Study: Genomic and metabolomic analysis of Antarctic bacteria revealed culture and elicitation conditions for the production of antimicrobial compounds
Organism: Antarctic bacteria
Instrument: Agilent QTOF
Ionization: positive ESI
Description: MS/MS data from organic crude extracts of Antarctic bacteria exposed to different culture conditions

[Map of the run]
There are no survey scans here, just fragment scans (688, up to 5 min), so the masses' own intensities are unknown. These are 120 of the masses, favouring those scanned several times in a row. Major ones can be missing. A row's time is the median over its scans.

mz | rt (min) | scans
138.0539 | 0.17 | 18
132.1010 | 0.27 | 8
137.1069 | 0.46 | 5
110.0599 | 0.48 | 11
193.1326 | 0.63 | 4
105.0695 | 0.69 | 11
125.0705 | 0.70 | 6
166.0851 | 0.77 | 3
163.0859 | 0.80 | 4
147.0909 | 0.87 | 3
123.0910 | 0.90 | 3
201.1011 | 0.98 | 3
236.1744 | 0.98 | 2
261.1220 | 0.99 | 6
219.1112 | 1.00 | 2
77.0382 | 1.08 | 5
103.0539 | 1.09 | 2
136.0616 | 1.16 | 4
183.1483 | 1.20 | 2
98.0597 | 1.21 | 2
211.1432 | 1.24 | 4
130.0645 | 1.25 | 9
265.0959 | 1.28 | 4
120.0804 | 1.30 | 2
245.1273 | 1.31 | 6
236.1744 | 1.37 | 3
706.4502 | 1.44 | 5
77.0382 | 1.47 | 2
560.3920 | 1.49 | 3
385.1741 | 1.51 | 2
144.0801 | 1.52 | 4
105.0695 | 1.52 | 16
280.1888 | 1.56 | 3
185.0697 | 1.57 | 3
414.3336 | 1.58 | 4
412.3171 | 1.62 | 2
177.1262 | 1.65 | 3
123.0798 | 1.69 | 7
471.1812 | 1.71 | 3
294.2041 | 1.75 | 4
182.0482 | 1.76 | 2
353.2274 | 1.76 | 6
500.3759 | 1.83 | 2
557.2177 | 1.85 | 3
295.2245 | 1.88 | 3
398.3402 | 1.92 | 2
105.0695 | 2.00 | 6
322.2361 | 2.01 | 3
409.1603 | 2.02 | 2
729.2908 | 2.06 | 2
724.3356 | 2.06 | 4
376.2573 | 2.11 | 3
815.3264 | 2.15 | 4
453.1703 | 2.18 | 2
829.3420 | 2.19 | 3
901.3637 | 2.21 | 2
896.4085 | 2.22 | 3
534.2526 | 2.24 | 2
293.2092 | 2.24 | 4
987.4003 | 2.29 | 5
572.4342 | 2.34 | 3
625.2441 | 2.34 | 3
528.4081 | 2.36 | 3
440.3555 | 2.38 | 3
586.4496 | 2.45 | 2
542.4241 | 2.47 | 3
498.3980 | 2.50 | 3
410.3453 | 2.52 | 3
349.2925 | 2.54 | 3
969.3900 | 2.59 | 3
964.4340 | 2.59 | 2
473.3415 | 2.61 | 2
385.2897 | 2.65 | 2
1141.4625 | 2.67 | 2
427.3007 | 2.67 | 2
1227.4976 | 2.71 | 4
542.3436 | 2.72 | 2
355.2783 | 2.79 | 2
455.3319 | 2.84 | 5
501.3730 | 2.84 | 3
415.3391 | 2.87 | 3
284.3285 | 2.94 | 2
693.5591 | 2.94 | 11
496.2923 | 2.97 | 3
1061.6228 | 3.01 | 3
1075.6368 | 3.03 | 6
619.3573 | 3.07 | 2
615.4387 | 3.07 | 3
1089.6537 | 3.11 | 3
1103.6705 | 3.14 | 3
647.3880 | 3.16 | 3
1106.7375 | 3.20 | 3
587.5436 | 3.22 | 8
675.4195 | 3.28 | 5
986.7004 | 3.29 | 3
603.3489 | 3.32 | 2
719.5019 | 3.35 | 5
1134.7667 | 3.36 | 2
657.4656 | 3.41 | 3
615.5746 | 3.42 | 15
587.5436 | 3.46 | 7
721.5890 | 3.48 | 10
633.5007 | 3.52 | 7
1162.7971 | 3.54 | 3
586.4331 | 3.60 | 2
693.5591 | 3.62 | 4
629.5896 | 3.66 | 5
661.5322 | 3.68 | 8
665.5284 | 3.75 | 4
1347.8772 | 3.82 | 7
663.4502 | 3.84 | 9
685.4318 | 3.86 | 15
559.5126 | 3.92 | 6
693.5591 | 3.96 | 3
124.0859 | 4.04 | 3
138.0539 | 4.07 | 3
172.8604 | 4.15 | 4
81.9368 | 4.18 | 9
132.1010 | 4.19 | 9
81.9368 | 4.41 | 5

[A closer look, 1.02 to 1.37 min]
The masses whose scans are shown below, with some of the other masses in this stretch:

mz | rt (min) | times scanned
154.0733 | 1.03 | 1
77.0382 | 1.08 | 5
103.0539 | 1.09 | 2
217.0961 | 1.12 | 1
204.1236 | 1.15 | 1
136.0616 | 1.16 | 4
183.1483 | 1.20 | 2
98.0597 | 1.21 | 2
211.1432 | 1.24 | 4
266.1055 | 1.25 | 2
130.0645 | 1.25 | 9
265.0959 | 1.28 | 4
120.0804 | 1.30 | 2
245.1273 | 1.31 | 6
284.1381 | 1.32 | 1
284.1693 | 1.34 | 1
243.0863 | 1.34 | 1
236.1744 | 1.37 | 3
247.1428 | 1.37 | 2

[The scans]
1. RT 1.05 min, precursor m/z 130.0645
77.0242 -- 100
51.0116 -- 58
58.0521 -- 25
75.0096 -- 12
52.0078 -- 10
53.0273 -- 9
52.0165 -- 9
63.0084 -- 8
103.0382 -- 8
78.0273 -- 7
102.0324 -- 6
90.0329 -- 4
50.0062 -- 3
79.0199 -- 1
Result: Best ion formula, uncertain: C9H8N+. Confidence 0.53.
Fragment ions:
102.0324: C7H4N+ (C2H4 lost)

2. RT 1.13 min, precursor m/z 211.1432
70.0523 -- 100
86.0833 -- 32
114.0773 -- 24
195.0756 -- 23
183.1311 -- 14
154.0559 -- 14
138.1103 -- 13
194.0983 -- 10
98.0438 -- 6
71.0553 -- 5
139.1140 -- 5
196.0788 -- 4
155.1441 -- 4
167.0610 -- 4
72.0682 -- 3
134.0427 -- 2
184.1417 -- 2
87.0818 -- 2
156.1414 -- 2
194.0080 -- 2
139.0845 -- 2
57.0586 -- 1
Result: Likely formula C11H18N2O2 ([M+H]+, ion C11H19N2O2+). A better scan would help confirm this. Confidence 0.81.
Fragment ions:
155.1441: C10H19O+ (CN2O lost)

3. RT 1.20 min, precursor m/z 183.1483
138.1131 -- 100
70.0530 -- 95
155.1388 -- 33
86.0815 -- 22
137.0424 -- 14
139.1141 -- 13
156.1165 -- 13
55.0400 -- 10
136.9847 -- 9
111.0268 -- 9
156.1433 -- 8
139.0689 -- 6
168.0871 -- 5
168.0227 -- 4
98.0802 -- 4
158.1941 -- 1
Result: Likely formula C10H18N2O ([M+H]+, ion C10H19N2O+). A better scan would help confirm this. Confidence 0.87.

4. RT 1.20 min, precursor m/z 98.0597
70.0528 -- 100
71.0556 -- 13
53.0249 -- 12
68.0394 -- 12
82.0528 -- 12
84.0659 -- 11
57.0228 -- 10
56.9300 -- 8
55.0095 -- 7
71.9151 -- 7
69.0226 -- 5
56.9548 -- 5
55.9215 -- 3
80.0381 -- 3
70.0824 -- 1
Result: Best ion formula, uncertain: C5H8NO+. A better scan would help confirm this. Much of the strong signal is not assigned to this ion.

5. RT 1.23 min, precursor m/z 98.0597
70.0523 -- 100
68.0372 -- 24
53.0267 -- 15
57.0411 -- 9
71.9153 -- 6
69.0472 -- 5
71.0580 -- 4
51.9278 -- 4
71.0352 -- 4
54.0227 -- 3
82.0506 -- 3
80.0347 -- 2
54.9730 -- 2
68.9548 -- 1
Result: Best ion formula, uncertain: C5H8NO+. A better scan would help confirm this. Much of the strong signal is not assigned to this ion.

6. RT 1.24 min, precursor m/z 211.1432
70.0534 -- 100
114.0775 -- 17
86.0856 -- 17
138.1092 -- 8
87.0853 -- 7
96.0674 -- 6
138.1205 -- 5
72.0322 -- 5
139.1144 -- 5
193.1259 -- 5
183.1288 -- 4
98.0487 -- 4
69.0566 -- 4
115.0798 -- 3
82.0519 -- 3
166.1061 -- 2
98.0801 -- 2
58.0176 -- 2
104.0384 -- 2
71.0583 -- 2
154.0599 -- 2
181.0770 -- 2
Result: Likely formula C11H18N2O2 ([M+H]+, ion C11H19N2O2+). Confidence 0.85.

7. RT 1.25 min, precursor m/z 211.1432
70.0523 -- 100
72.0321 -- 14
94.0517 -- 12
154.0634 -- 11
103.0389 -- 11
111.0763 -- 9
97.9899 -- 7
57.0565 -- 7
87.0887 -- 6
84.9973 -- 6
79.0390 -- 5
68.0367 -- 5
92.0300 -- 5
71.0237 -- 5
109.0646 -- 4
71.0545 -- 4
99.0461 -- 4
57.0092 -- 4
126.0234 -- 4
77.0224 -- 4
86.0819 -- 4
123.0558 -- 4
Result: Best ion formula, uncertain: C11H19N2O2+. Confidence 0.62.
Fragment ions:
109.0646: C7H9O+
71.0237: C2H3N2O+

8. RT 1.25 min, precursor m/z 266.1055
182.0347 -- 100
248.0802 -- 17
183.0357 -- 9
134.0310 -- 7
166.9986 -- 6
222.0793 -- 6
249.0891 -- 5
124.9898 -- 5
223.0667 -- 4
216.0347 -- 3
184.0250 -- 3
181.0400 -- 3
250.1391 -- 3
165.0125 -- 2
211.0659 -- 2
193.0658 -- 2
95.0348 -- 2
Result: Composition C11H16N5OS+; not identified further. A better scan would help confirm this.

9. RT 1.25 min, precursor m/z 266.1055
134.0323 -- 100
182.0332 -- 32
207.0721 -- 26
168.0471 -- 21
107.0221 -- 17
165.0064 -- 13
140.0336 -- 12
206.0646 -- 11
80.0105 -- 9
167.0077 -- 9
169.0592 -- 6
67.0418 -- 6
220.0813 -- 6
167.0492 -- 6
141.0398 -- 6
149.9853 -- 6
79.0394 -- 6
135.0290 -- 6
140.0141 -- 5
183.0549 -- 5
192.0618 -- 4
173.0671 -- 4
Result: Composition C11H16N5OS+; not identified further. A better scan would help confirm this. Much of the strong signal is not assigned to this ion.

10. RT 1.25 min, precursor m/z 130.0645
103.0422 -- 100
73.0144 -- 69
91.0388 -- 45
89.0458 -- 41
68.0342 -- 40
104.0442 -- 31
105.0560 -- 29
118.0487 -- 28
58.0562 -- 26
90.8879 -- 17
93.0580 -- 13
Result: Composition C9H8N+; not identified further. A better scan would help confirm this.

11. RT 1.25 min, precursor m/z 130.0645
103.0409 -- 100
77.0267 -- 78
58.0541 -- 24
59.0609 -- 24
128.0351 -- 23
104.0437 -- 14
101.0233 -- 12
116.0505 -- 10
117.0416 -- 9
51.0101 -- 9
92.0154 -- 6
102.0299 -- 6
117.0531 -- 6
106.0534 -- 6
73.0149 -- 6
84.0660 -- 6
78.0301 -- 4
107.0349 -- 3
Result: Likely formula C9H7N ([M+H]+, ion C9H8N+). A better scan would help confirm this. Confidence 0.90.
Candidates for C9H7N [M+H]+, with the chance of each:
Quinoline, c1ccc2ncccc2c1: 0.28
Isoquinoline, c1ccc2cnccc2c1: 0.05
something else: 0.67
Fragment ions:
116.0505: C8H6N+ (CH2 lost)

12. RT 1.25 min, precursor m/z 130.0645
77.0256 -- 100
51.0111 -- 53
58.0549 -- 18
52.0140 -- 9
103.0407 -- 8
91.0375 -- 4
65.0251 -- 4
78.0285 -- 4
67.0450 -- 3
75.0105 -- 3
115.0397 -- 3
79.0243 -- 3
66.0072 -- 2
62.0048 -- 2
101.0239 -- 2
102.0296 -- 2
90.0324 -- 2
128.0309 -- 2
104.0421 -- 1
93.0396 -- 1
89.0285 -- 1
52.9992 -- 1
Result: Best ion formula, uncertain: C9H8N+. Confidence 0.53.
Candidates for C9H7N [M+H]+, with the chance of each:
Quinoline, c1ccc2ncccc2c1: 0.22
something else: 0.78

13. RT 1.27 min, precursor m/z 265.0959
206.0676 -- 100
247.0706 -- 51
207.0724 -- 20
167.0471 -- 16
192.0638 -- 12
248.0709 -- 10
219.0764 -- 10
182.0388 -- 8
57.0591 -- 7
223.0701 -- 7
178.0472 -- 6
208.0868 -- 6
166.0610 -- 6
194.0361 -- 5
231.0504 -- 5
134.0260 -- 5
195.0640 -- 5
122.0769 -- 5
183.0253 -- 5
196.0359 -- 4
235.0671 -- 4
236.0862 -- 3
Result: Best ion formula, uncertain: C16H13N2O2+. A better scan would help confirm this.

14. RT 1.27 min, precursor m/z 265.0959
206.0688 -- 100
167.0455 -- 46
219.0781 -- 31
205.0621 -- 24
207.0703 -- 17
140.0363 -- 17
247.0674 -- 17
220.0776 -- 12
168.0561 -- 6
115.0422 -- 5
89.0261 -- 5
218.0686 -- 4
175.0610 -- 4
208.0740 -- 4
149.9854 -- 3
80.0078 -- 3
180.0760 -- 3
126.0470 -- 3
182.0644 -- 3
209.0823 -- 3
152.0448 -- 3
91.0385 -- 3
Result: Composition C16H13N2O2+; not identified further. A better scan would help confirm this. Much of the strong signal is not assigned to this ion.

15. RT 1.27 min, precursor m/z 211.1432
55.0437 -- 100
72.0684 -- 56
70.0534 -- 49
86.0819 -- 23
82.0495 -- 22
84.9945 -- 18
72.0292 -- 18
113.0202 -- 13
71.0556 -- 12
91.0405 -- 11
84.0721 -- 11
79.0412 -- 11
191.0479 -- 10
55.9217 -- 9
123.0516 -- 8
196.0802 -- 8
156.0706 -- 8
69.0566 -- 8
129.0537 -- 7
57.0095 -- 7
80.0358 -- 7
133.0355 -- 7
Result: Best ion formula, uncertain: C11H19N2O2+. A better scan would help confirm this. Much of the strong signal is not assigned to this ion.

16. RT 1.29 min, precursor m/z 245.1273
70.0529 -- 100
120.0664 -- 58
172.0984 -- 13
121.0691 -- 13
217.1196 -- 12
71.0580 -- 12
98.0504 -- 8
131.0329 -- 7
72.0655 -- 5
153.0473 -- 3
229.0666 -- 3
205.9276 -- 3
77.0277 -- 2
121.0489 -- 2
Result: Tentatively cyclo(L-Phe-D-Pro), O=C1NC(Cc2ccccc2)C(=O)N2CCCC12 or a related isomer (C14H16N2O2, [M+H]+). Confidence 0.55. Likely class: Carboxylic acids and derivatives. A better scan would help confirm this.
Candidates for C14H16N2O2 [M+H]+, with the chance of each:
cyclo(L-Phe-D-Pro), O=C1NC(Cc2ccccc2)C(=O)N2CCCC12: 0.31
something else: 0.69

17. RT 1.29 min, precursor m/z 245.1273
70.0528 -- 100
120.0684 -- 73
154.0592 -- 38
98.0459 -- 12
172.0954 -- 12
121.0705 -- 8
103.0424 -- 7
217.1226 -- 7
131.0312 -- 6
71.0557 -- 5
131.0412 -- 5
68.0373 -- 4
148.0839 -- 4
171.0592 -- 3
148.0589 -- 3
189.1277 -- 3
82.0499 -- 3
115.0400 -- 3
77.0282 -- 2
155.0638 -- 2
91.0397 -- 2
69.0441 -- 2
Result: Tentatively cyclo(L-Phe-D-Pro), O=C1NC(Cc2ccccc2)C(=O)N2CCCC12 or a related isomer (C14H16N2O2, [M+H]+). A better scan would help confirm this. Confidence 0.53.

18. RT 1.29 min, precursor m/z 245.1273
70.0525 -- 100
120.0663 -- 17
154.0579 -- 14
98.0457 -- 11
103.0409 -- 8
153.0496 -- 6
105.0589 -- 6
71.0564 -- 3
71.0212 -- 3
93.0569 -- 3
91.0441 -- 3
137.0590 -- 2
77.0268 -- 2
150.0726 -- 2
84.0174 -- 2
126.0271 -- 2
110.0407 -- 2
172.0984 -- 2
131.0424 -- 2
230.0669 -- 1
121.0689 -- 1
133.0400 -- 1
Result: Tentatively cyclo(L-Phe-D-Pro), O=C1NC(Cc2ccccc2)C(=O)N2CCCC12 or a related isomer (C14H16N2O2, [M+H]+). Confidence 0.53. Likely class: Carboxylic acids and derivatives. A better scan would help confirm this.
Candidates for C14H16N2O2 [M+H]+, with the chance of each:
cyclo(L-Phe-D-Pro), O=C1NC(Cc2ccccc2)C(=O)N2CCCC12: 0.27
something else: 0.73

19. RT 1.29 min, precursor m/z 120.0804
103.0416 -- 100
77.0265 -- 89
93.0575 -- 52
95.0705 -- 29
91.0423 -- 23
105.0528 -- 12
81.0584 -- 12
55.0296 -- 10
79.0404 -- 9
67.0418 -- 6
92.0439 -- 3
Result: Best ion formula, uncertain: C8H10N+. A better scan would help confirm this. Confidence 0.73.

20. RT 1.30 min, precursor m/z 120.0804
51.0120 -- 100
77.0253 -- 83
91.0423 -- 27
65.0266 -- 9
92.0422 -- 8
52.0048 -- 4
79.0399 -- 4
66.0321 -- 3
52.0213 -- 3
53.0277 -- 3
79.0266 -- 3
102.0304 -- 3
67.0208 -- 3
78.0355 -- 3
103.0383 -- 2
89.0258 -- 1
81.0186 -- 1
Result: Best ion formula, uncertain: C8H10N+. Confidence 0.66.

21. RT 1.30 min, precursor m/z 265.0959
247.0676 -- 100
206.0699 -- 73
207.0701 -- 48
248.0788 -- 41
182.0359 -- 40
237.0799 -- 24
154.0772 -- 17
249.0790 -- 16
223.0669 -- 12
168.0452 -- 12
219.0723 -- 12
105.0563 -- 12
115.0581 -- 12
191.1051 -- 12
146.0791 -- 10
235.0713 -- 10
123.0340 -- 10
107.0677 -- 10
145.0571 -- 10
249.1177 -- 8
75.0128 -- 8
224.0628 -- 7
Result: Best ion formula, uncertain: C16H13N2O2+. A better scan would help confirm this.

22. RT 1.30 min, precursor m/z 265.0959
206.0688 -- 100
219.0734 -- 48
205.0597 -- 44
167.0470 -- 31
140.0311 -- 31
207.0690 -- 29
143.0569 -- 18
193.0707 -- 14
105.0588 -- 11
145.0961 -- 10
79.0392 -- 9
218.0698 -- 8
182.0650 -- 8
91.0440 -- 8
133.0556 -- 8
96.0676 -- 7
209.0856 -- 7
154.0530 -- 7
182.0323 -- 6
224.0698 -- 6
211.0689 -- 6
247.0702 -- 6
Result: Composition C16H13N2O2+; not identified further. A better scan would help confirm this. Much of the strong signal is not assigned to this ion.

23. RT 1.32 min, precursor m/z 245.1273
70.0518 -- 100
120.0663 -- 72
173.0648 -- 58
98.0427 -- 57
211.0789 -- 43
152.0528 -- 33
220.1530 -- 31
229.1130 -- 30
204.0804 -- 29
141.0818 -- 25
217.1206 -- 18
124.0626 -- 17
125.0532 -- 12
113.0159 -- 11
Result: Best ion formula, uncertain: C14H17N2O2+. A better scan would help confirm this.

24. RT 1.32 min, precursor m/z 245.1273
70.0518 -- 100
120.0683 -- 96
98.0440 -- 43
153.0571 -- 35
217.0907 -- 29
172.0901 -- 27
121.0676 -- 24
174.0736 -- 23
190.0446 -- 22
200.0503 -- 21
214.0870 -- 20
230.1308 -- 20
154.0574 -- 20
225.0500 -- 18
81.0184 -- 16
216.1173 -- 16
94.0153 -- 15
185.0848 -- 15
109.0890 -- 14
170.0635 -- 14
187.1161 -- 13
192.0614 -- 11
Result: Best ion formula, uncertain: C14H17N2O2+.

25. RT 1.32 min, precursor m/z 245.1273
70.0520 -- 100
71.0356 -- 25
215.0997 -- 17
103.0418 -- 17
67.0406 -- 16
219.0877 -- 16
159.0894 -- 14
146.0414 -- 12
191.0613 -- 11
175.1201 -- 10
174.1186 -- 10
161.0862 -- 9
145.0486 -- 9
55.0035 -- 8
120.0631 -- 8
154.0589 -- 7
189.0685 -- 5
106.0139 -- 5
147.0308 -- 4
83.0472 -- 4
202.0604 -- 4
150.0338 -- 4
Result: Best ion formula, uncertain: C14H17N2O2+. Confidence 0.58.
Fragment ions:
83.0472: C5H7O+

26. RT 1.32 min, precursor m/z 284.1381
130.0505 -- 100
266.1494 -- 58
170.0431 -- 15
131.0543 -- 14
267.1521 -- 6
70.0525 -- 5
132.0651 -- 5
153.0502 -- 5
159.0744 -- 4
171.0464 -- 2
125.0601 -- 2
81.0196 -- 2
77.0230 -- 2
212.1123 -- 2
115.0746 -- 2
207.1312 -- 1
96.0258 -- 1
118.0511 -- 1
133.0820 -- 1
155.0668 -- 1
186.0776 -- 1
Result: Best ion formula, uncertain: C16H18N3O2+. Confidence 0.63.

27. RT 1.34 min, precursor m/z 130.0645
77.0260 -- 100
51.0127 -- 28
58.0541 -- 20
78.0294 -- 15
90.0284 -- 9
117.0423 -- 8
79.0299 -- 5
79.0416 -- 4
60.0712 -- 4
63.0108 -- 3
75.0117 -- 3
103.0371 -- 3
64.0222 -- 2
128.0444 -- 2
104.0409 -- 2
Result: Best ion formula, uncertain: C9H8N+. Confidence 0.53.
Candidates for C9H7N [M+H]+, with the chance of each:
Quinoline, c1ccc2ncccc2c1: 0.22
something else: 0.78

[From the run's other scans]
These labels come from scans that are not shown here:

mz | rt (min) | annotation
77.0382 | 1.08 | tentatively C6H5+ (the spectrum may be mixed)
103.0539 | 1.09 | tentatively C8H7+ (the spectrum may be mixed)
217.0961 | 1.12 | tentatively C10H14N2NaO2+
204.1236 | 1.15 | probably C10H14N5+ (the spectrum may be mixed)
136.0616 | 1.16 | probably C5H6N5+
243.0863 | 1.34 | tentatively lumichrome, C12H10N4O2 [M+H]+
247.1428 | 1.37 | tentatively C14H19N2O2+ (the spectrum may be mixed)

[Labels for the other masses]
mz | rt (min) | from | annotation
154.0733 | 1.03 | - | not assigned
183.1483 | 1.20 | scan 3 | probably C10H18N2O [M+H]+
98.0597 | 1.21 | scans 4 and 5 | tentatively C5H8NO+ (the spectrum may be mixed)
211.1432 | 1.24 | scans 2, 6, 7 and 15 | probably C11H18N2O2 [M+H]+
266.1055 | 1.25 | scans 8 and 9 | probably C11H16N5OS+
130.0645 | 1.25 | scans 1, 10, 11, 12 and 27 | probably C9H7N [M+H]+
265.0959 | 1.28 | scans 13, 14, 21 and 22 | tentatively C16H13N2O2+
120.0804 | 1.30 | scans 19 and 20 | tentatively C8H10N+
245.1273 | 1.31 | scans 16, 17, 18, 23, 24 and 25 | tentatively cyclo(L-Phe-D-Pro) or an isomer, C14H16N2O2 [M+H]+
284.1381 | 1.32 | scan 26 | tentatively C16H18N3O2+
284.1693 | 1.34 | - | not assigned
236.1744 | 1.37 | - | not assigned